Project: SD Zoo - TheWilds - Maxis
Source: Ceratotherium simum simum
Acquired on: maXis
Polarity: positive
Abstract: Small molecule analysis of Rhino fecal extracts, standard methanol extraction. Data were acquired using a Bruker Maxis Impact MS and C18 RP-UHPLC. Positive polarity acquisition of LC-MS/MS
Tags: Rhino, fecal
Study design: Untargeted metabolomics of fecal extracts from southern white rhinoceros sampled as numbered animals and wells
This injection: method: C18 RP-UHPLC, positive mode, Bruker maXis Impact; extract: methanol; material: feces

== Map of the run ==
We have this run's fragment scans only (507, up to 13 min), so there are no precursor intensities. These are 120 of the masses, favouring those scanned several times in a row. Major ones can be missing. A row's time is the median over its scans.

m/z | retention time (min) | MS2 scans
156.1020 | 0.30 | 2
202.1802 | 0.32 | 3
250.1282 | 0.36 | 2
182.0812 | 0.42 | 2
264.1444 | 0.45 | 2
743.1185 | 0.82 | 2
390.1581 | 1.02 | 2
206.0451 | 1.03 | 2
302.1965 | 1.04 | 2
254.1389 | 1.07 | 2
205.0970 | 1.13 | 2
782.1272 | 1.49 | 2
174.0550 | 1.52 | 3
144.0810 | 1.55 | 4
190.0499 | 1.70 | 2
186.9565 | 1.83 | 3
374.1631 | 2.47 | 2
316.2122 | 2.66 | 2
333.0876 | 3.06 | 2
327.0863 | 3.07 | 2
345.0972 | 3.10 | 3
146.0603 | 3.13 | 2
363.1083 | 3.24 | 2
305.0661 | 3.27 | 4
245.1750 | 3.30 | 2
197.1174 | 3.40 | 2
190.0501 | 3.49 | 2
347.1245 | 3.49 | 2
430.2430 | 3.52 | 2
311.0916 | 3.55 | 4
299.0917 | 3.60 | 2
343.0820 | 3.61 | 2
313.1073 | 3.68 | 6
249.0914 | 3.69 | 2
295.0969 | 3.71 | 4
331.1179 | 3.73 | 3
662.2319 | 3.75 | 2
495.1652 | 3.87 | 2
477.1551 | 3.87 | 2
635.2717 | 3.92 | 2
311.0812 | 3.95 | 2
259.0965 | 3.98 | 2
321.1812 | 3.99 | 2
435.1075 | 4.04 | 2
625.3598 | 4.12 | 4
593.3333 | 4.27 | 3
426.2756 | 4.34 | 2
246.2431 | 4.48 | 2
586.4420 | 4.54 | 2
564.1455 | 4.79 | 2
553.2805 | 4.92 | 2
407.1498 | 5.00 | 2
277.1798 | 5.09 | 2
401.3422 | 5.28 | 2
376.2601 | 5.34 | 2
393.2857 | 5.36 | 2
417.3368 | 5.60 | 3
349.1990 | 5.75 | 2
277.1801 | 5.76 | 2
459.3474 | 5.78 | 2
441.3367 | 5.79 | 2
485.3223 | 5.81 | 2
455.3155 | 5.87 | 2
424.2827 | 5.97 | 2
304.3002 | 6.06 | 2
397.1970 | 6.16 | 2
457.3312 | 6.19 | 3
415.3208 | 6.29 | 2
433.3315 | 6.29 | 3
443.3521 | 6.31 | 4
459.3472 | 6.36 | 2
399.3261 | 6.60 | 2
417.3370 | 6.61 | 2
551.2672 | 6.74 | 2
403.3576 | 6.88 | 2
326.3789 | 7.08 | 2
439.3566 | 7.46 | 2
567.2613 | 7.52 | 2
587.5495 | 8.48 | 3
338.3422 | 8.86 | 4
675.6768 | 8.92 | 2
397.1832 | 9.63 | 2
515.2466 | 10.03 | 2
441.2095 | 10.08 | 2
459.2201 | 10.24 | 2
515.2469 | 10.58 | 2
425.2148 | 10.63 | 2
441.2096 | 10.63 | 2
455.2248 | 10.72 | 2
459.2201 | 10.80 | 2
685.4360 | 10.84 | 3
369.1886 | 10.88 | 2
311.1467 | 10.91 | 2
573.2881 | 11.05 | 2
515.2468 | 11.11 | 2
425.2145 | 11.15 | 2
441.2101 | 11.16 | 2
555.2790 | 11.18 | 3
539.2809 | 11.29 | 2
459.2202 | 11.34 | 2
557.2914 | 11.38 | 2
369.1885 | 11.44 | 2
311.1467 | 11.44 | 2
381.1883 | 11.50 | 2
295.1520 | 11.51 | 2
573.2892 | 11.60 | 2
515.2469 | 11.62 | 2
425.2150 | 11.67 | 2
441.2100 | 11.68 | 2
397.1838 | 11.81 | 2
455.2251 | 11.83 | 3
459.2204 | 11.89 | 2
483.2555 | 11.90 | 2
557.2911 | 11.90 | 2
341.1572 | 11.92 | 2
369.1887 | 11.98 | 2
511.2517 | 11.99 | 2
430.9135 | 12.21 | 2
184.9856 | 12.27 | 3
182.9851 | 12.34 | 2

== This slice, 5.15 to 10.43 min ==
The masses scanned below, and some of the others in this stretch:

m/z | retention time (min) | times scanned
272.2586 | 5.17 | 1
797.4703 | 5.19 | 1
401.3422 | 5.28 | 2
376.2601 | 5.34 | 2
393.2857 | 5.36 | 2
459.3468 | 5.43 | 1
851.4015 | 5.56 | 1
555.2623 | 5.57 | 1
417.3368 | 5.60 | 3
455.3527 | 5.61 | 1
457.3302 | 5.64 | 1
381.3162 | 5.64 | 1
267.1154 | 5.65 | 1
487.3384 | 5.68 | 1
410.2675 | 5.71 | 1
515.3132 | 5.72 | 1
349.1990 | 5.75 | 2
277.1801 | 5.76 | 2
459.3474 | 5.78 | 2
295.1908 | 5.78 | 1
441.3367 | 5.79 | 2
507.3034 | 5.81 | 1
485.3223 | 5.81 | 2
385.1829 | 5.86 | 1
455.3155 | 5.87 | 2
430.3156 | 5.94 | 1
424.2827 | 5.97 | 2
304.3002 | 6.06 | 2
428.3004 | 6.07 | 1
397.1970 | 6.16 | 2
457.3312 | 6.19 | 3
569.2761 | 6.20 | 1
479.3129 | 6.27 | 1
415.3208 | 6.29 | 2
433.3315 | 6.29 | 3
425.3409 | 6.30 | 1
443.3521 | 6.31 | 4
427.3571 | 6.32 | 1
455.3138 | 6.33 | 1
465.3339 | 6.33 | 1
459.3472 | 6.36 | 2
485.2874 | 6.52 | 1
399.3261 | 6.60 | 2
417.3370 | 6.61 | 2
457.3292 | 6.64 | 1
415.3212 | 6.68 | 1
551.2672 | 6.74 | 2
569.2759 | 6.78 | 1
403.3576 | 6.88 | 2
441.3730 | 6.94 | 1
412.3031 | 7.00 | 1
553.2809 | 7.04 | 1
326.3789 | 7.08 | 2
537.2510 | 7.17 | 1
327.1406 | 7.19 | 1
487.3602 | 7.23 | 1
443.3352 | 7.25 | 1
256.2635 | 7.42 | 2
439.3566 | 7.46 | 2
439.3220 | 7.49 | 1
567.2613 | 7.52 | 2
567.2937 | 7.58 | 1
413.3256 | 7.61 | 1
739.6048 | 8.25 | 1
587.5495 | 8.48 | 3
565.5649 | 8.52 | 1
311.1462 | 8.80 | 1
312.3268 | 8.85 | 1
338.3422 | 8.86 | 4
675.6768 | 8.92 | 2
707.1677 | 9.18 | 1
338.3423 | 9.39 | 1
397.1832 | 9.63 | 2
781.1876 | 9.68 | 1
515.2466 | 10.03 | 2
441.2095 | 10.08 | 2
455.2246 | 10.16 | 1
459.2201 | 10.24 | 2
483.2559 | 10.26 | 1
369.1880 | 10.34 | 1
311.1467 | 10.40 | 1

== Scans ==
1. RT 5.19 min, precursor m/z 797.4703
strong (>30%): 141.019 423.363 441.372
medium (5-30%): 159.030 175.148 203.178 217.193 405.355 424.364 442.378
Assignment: Small ions: 141.019 C6H5O4+.

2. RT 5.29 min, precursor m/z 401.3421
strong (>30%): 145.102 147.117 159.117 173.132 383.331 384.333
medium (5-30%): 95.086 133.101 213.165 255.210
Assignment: Assigned ions: 383.331 C27H43O+, 159.117 C12H15+, 147.117 C11H15+, 145.102 C11H13+. Likely 5beta-cholestane-3alpha,7alpha,12alpha,26-tetrol, CC(CO)CCCC(C)C1CCC2C3C(O)CC4CC(O)CCC4(C)C3CC(O)C12C or a close isomer (C27H48O4, [M+H-2H2O]+). Confidence 0.77.
Structure candidates for C27H48O4 [M+H-2H2O]+, most likely first: 5beta-cholestane-3alpha,7alpha,12alpha,26-tetrol, CC(CO)CCCC(C)C1CCC2C3C(O)CC4CC(O)CCC4(C)C3CC(O)C12C, p=24% | none of these, p=76%

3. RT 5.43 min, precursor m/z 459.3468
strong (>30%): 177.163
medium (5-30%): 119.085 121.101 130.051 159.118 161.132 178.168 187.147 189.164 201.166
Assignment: Likely formula C29H46O4 ([M+H]+, ion C29H47O4+). Confidence 0.85. Likely class: Prenol lipids. A better scan would help confirm this.

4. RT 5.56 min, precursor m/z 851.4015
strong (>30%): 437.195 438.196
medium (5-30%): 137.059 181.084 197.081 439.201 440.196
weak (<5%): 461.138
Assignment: Fragments: 197.081 C10H13O4+, 181.084 C8H14NaO3+. Tentative composition C48H60NaO12+. Confidence 0.79.

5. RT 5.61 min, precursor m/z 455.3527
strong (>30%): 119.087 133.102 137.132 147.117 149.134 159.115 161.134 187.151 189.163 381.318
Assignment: Assigned product ions: 381.318 C27H41O+, 161.134 C12H17+, 147.117 C11H15+, 119.087 C9H11+. Composition C30H47O3+; not identified further.

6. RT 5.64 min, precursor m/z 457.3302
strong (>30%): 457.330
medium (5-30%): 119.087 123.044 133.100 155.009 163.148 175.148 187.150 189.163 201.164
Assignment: Composition C29H45O4+; not identified further. A better scan would help confirm this. Confidence 0.92.
Structure candidates for C29H44O4 [M+H]+, most likely first: 30-Norhederagenin, C=C1CCC2(C(=O)O)CCC3(C)C(=CCC4C5(C)CCC(O)C(C)(CO)C5CCC43C)C2C1, p=12% | none of these, p=88%

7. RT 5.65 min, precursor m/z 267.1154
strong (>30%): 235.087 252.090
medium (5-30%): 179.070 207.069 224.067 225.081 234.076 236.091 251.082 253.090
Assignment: Likely metal adduct ion. Confidence 0.80.

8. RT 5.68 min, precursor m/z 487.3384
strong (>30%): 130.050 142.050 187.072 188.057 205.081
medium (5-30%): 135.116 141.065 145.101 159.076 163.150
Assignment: Fragments: 205.081 C7H13N2O5+, 187.072 C7H11N2O4+, 142.050 C6H8NO3+, 130.050 C5H8NO3+. Likely formula C25H46N2O7 ([M+H]+, ion C25H47N2O7+). Confidence 0.79.
Structure candidates for C25H46N2O7 [M+H]+, most likely first: CCCCCCC(O)CCCCCCCCCCC(=O)NC(CCC(=O)NCC(=O)O)C(=O)O (in silico), p=17% | none of these, p=83%

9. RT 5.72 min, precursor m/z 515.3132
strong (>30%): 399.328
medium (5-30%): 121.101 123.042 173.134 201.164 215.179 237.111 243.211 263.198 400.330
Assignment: Small ions: 121.101 C9H13+.

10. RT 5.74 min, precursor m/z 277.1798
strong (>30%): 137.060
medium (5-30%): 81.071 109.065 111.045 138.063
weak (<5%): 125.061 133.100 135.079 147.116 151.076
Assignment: Fragments: 111.045 C6H7O2+, 109.065 C7H9O+. Composition C17H25O3+; not identified further. Confidence 1.00.

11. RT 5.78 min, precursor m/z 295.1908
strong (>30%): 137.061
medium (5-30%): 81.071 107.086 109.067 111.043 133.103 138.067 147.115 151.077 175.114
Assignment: Composition C17H27O4+; not identified further. Confidence 0.95.

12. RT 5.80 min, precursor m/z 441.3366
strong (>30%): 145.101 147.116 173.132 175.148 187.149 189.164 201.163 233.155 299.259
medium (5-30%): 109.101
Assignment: Assigned product ions: 299.259 C18H35O3+, 233.155 C15H21O2+, 187.149 C14H19+, 145.101 C11H13+. Composition C29H45O3+; not identified further. Confidence 1.00.
Structure candidates for C29H44O3 [M+H]+, most likely first: Akebonic Acid, C=C1CCC2(C(=O)O)CCC3(C)C(=CCC4C5(C)CCC(O)C(C)(C)C5CCC43C)C2C1, p=12% | none of these, p=88%

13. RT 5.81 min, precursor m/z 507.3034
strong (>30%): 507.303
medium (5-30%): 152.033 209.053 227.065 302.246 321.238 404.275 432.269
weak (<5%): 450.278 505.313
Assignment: Peaks explained: 302.246 C18H33NNaO+, 227.065 C7H12N2NaO5+, 209.053 C7H10N2NaO4+. Likely formula C25H44N2O7 ([M+Na]+, ion C25H44N2NaO7+). Confidence 0.94.
Structure candidates for C25H44N2O7 [M+Na]+, most likely first: O=CCCCCCCCCCCCCCCCCC(=O)NC(CCC(=O)NCC(=O)O)C(=O)O, p=43% | none of these, p=57%

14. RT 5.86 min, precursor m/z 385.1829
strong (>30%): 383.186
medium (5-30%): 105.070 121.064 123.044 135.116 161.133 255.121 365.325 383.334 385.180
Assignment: Small ions: 161.133 C12H17+, 135.116 C10H15+, 105.070 C8H9+.

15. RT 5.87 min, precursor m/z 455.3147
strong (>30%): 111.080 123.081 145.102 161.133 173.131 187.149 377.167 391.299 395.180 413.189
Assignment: Peaks explained: 391.299 C28H39O+, 187.149 C14H19+, 123.081 C8H11O+, 111.080 C7H11O+. Tentative composition C29H43O4+.

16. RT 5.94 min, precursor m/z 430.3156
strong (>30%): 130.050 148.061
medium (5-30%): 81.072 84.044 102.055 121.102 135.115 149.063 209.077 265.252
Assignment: Fragment formulas: 265.252 C18H33O+, 148.061 C5H10NO4+, 130.050 C5H8NO3+, 121.102 C9H13+, 102.055 C4H8NO2+, 84.044 C4H6NO+. [M+H]+ of C23H43NO6; a weak lead is 2-(12-hydroxyoctadecanoylamino)pentanedioic acid, CCCCCCC(O)CCCCCCCCCCC(=O)NC(CCC(=O)O)C(=O)O or something close to it. Confidence 0.53.
Structure candidates for C23H43NO6 [M+H]+, most likely first: 2-(12-hydroxyoctadecanoylamino)pentanedioic acid, CCCCCCC(O)CCCCCCCCCCC(=O)NC(CCC(=O)O)C(=O)O, p=33% | 3-hydroxyoctadecanoyl glutamic acid, CCCCCCCCCCCCCCCC(O)CC(=O)NC(CCC(=O)O)C(=O)O (in silico), p=6% | none of these, p=61%

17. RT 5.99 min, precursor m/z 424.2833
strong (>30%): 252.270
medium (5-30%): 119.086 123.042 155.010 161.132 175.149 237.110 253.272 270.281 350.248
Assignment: Assigned product ions: 350.248 C17H37NO4P+, 252.270 C17H34N+, 175.149 C13H19+, 119.086 C9H11+. Tentative composition C20H43NO6P+. Confidence 0.78.

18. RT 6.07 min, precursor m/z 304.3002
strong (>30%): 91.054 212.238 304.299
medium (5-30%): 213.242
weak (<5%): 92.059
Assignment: Fragment formulas: 212.238 C14H30N+, 91.054 C7H7+. Composition C21H38N+; not identified further. Confidence 1.00. Likely class: Benzene and substituted derivatives.

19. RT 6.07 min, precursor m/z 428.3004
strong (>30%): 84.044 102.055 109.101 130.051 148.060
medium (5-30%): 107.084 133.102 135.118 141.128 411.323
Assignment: Fragment formulas: 148.060 C5H10NO4+, 130.051 C5H8NO3+. Likely formula C23H41NO6 ([M+H]+, ion C23H42NO6+). Confidence 0.89.

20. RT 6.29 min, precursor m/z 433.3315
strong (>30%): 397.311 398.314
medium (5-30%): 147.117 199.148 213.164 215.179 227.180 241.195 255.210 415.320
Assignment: Neutral losses: H2O (water) to 415.320, H4O2 (two waters) to 397.311. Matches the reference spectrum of trihydroxycholestanoic acid. Formula C27H46O5, ion [M+H-H2O]+, structure C(CC(C)C(=O)O)CC(C)C1CCC2C3C(O)CC4CC(O)CCC4(C)C3CC(O)C12C.

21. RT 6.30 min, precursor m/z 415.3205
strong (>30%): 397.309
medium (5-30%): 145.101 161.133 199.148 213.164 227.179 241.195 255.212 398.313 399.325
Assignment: Appears at about the same time as scan 20, and the two masses fit one molecule, C27H46O5, as [M+H-H2O]+ there and [M+H-2H2O]+ here. Assigned product ions: 397.309 C27H41O2+, 227.179 C17H23+. [M+H-2H2O]+ of trihydroxycholestanoic acid (C27H46O5); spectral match. CC(CCCC(C)C1CCC2C3C(O)CC4CC(O)CCC4(C)C3CC(O)C12C)C(=O)O

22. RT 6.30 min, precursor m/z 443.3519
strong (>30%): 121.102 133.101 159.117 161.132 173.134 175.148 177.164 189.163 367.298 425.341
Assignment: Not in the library, but it fragments like a known compound (C=C(C)C1CCC2(C(=O)O)CCC3(C)C(CCC4C5(C)CCC(=O)C(C)(C)C5C(O)CC43C)C12) offset by -27.9949 = -CO. That gives C29H46O3 ([M+H]+). Treat the relationship as a lead only.

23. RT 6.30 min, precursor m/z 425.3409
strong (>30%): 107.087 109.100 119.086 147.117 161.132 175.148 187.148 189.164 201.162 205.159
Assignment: Elutes with scan 22, and together they fit one molecule, C29H46O3, as [M+H]+ there and [M+H-H2O]+ here. That would make the ion C29H45O2+.

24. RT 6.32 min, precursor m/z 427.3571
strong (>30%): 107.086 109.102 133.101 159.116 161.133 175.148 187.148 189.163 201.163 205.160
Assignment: Peaks explained: 201.163 C15H21+, 175.148 C13H19+, 161.133 C12H17+, 133.101 C10H13+. Composition C29H47O2+; not identified further. Confidence 1.00.

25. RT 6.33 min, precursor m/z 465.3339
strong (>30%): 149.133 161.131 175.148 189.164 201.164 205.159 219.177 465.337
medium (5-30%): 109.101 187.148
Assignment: Elutes with scan 22, and the two masses fit one molecule, C29H46O3, as [M+H]+ there and [M+Na]+ here. That would make the ion C29H46NaO3+.

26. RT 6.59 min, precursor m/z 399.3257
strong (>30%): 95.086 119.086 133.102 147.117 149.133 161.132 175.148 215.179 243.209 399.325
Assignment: Assigned product ions: 215.179 C16H23+, 161.132 C12H17+, 149.133 C11H17+, 147.117 C11H15+, 133.102 C10H13+, 95.086 C7H11+. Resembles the [M+H-2H2O]+ spectrum of 5beta-Cholestane-3alpha,7alpha,26-triol (CC(CO)CCCC(C)C1CCC2C3C(O)CC4CC(O)CCC4(C)C3CCC12C, m/z 385.3465); the precursor differs by +O -H2. That gives C27H43O2+. Reads as CH2 oxidized to a carbonyl.

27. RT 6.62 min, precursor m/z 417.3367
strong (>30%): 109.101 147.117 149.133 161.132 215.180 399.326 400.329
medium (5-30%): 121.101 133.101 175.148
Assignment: Fragment formulas: 399.326 C27H43O2+, 215.180 C16H23+, 161.132 C12H17+. Composition C27H45O3+; not identified further. Confidence 1.00. Likely class: Steroids and steroid derivatives.

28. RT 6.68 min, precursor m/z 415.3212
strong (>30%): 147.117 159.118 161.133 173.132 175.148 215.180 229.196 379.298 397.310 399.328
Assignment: Peaks explained: 397.310 C27H41O2+, 229.196 C17H25+, 175.148 C13H19+, 161.133 C12H17+, 159.118 C12H15+, 147.117 C11H15+. Composition C27H43O3+; not identified further. Confidence 0.99.

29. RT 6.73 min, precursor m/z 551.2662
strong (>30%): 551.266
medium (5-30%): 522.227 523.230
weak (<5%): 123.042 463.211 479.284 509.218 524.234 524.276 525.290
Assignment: Tentative composition C33H35N4O4+. A better scan would help confirm this.

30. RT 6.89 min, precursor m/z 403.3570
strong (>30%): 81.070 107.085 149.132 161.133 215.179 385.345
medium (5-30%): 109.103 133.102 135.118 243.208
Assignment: Assigned product ions: 215.179 C16H23+, 161.133 C12H17+, 149.132 C11H17+. Composition C27H47O2+; not identified further. Confidence 1.00.
Structure candidates, most likely first: CC(CO)CCCC(C)C1CCC2C3CCC4CC(O)CCC4(C)C3CC(O)C12C as [M+H-H2O]+ (in silico), p=6% | 26-hydroxycholesterol, CC(CO)CCCC(C)C1CCC2C3CC=C4CC(O)CCC4(C)C3CCC12C as [M+H]+, p=4% | CC(CO)CCCC(C)C1CCC2C3CC(O)C4CC(O)CCC4(C)C3CCC12C as [M+H-H2O]+, p=4% | none of these, p=86%

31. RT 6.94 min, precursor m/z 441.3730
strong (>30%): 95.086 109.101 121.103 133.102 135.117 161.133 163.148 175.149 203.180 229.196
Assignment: Peaks explained: 203.180 C15H23+, 163.148 C12H19+, 161.133 C12H17+, 133.102 C10H13+, 109.101 C8H13+, 95.086 C7H11+. Soyaspongenol C, C30H48O2, [M+H]+, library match (level 2). SMILES CC1(C)C=CC2(C)CCC3(C)C(=CCC4C5(C)CCC(O)C(C)(CO)C5CCC43C)C2C1

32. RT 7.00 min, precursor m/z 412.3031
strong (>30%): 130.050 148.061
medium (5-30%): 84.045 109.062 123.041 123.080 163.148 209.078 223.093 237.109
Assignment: Peaks explained: 148.061 C5H10NO4+, 130.050 C5H8NO3+, 123.080 C8H11O+, 84.045 C4H6NO+. Tentatively the lipid FA 18:1 amide of glutamic acid (C23H41NO5, [M+H]+). Confidence 0.52.

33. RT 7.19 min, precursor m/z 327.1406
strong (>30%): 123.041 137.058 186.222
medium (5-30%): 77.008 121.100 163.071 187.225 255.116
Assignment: Tentative composition C14H24NaO7+. The call may need more than this one scan.

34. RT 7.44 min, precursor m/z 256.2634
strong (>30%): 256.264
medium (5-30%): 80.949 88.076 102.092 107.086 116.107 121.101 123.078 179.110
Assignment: Assigned product ions: 121.101 C9H13+, 102.092 C5H12NO+, 88.076 C4H10NO+. Composition C16H34NO+; not identified further. Confidence 0.95.
Structure candidates for C16H33NO [M+H]+, most likely first: N-tetradecylacetamide, CCCCCCCCCCCCCCNC(C)=O, p=11% | Palmitamide, CCCCCCCCCCCCCCCC(N)=O, p=8% | N-methylpentadecanamide, CCCCCCCCCCCCCCC(=O)NC, p=4% | none of these, p=77%

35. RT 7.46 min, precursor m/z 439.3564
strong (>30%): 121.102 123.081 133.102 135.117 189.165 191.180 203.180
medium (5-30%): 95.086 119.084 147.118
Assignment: Assigned ions: 203.180 C15H23+, 191.180 C14H23+, 189.165 C14H21+, 135.117 C10H15+, 123.081 C8H11O+, 121.102 C9H13+. Composition C30H47O2+; not identified further. Confidence 1.00.

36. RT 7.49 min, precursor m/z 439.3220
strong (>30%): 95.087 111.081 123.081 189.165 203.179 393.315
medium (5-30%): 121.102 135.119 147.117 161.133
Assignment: Assigned product ions: 203.179 C15H23+, 123.081 C8H11O+. Composition C29H43O3+; not identified further. Confidence 0.93.

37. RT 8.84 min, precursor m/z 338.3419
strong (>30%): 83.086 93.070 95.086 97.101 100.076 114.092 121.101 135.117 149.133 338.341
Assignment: Assigned ions: 135.117 C10H15+, 121.101 C9H13+, 97.101 C7H13+, 95.086 C7H11+, 93.070 C7H9+, 83.086 C6H11+. Composition C22H44NO+; not identified further. Confidence 1.00.

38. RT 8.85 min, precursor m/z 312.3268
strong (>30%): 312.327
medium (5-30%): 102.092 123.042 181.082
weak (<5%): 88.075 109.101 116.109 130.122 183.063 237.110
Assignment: Composition C20H42NO+; not identified further. A better scan would help confirm this.

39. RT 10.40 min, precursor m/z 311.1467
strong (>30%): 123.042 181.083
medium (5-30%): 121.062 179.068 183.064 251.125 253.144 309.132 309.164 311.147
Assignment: Tentative composition C14H24NaO6+. The call may need more than this one scan. Confidence 0.69.

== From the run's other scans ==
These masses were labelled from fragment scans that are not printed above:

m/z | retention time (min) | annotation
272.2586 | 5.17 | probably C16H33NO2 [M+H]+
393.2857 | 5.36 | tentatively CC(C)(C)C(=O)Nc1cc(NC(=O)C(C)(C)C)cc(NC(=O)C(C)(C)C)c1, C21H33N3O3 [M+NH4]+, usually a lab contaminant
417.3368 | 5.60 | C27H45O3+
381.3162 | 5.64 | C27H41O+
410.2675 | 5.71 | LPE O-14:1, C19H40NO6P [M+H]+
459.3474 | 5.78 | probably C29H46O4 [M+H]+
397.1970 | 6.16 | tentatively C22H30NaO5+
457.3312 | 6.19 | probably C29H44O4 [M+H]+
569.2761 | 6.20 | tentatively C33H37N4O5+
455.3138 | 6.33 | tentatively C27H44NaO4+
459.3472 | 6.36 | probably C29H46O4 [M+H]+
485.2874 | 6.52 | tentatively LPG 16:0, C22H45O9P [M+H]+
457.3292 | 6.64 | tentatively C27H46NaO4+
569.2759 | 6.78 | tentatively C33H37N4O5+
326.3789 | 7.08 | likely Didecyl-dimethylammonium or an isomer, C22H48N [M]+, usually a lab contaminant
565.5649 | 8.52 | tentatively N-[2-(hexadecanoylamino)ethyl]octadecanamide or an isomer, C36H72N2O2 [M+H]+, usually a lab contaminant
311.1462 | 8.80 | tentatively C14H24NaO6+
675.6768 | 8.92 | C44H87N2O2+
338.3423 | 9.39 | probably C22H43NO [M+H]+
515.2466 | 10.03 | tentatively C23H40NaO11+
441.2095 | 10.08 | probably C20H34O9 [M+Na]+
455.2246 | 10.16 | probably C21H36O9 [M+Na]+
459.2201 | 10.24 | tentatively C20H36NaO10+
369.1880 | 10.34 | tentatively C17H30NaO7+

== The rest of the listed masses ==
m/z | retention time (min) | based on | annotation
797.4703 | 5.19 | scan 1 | unknown
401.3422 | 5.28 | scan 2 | likely 5beta-cholestane-3alpha,7alpha,12alpha,26-tetrol or an isomer, C27H48O4 [M+H-2H2O]+
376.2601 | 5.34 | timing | probably [M+H]+ of the molecule that gives 393.2857 (C21H33N3O3), usually a lab contaminant
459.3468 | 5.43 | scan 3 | probably C29H46O4 [M+H]+
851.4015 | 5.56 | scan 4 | tentatively C48H60NaO12+
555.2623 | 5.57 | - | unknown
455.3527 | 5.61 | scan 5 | probably C30H47O3+
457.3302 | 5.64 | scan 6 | probably C29H45O4+
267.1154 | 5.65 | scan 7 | probably a metal adduct ion
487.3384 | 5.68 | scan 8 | probably C25H46N2O7 [M+H]+
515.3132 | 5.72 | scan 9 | unknown
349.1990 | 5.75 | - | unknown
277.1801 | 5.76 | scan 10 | C17H25O3+
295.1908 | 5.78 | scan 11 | C17H27O4+
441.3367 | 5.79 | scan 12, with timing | probably [M+H-H2O]+ of the molecule that gives 459.3474 (C29H46O4)
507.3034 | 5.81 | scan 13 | probably C25H44N2O7 [M+Na]+
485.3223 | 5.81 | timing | probably [M+H]+ of the molecule that gives 507.3034 (C25H44N2O7)
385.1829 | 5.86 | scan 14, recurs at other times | unknown (perhaps background, or a peak's tail)
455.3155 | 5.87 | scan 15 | tentatively C29H43O4+
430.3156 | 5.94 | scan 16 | tentatively 2-(12-hydroxyoctadecanoylamino)pentanedioic acid or an isomer, C23H43NO6 [M+H]+
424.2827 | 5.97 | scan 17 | tentatively C20H43NO6P+
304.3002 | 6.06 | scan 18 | C21H38N+
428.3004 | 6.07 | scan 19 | probably C23H41NO6 [M+H]+
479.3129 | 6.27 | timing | probably [M+Na]+ of the molecule that gives 457.3312 (C29H44O4)
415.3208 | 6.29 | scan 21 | putatively trihydroxycholestanoic acid, C27H46O5 [M+H-2H2O]+
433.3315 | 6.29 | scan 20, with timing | probably [M+H-H2O]+ of the molecule that gives 415.3208 (putatively trihydroxycholestanoic acid)
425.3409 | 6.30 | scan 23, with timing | probably [M+H-H2O]+ of the molecule that gives 443.3521 (C29H46O3)
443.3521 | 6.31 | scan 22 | probably C29H46O3 [M+H]+
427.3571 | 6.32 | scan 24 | C29H47O2+
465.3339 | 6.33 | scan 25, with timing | probably [M+Na]+ of the molecule that gives 443.3521 (C29H46O3)
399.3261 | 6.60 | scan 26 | C27H43O2+
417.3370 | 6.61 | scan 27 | C27H45O3+
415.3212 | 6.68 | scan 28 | C27H43O3+
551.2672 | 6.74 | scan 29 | tentatively C33H35N4O4+
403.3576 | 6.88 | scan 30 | C27H47O2+
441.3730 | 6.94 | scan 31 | putatively Soyaspongenol C, C30H48O2 [M+H]+
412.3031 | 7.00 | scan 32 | tentatively FA 18:1 amide of glutamic acid, C23H41NO5 [M+H]+
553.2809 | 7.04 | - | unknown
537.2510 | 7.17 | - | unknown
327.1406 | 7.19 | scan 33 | tentatively C14H24NaO7+
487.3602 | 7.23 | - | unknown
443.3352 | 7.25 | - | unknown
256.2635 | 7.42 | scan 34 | C16H34NO+
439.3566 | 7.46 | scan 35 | C30H47O2+
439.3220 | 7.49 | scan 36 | C29H43O3+
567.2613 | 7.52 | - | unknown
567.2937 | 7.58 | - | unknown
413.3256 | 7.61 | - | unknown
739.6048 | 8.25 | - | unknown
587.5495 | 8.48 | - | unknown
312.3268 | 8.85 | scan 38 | probably C20H42NO+
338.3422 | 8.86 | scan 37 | C22H44NO+
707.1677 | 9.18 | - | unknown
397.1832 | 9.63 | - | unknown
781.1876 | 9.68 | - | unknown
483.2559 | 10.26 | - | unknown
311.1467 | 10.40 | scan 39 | tentatively C14H24NaO6+

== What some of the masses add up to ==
- At 5.36 min, 2 masses probably come from one molecule, tentatively CC(C)(C)C(=O)Nc1cc(NC(=O)C(C)(C)C)cc(NC(=O)C(C)(C)C)c1 (C21H33N3O3), usually a lab contaminant: 393.2857 [M+NH4]+ and 376.2601 [M+H]+.
- At 5.78 min, 2 masses probably come from one molecule, C29H46O4: 459.3474 [M+H]+ and 441.3367 [M+H-H2O]+.
- At 5.81 min, 2 masses probably come from one molecule, C25H44N2O7: 507.3034 [M+Na]+ and 485.3223 [M+H]+.
- At 6.19 min, 2 masses probably come from one molecule, C29H44O4: 457.3312 [M+H]+ and 479.3129 [M+Na]+.
- At 6.29 min, 2 masses probably come from one molecule, putatively trihydroxycholestanoic acid (C27H46O5): 415.3208 [M+H-2H2O]+ and 433.3315 [M+H-H2O]+.
- At 6.31 min, 3 masses probably come from one molecule, C29H46O3: 443.3521 [M+H]+, 465.3339 [M+Na]+ and 425.3409 [M+H-H2O]+.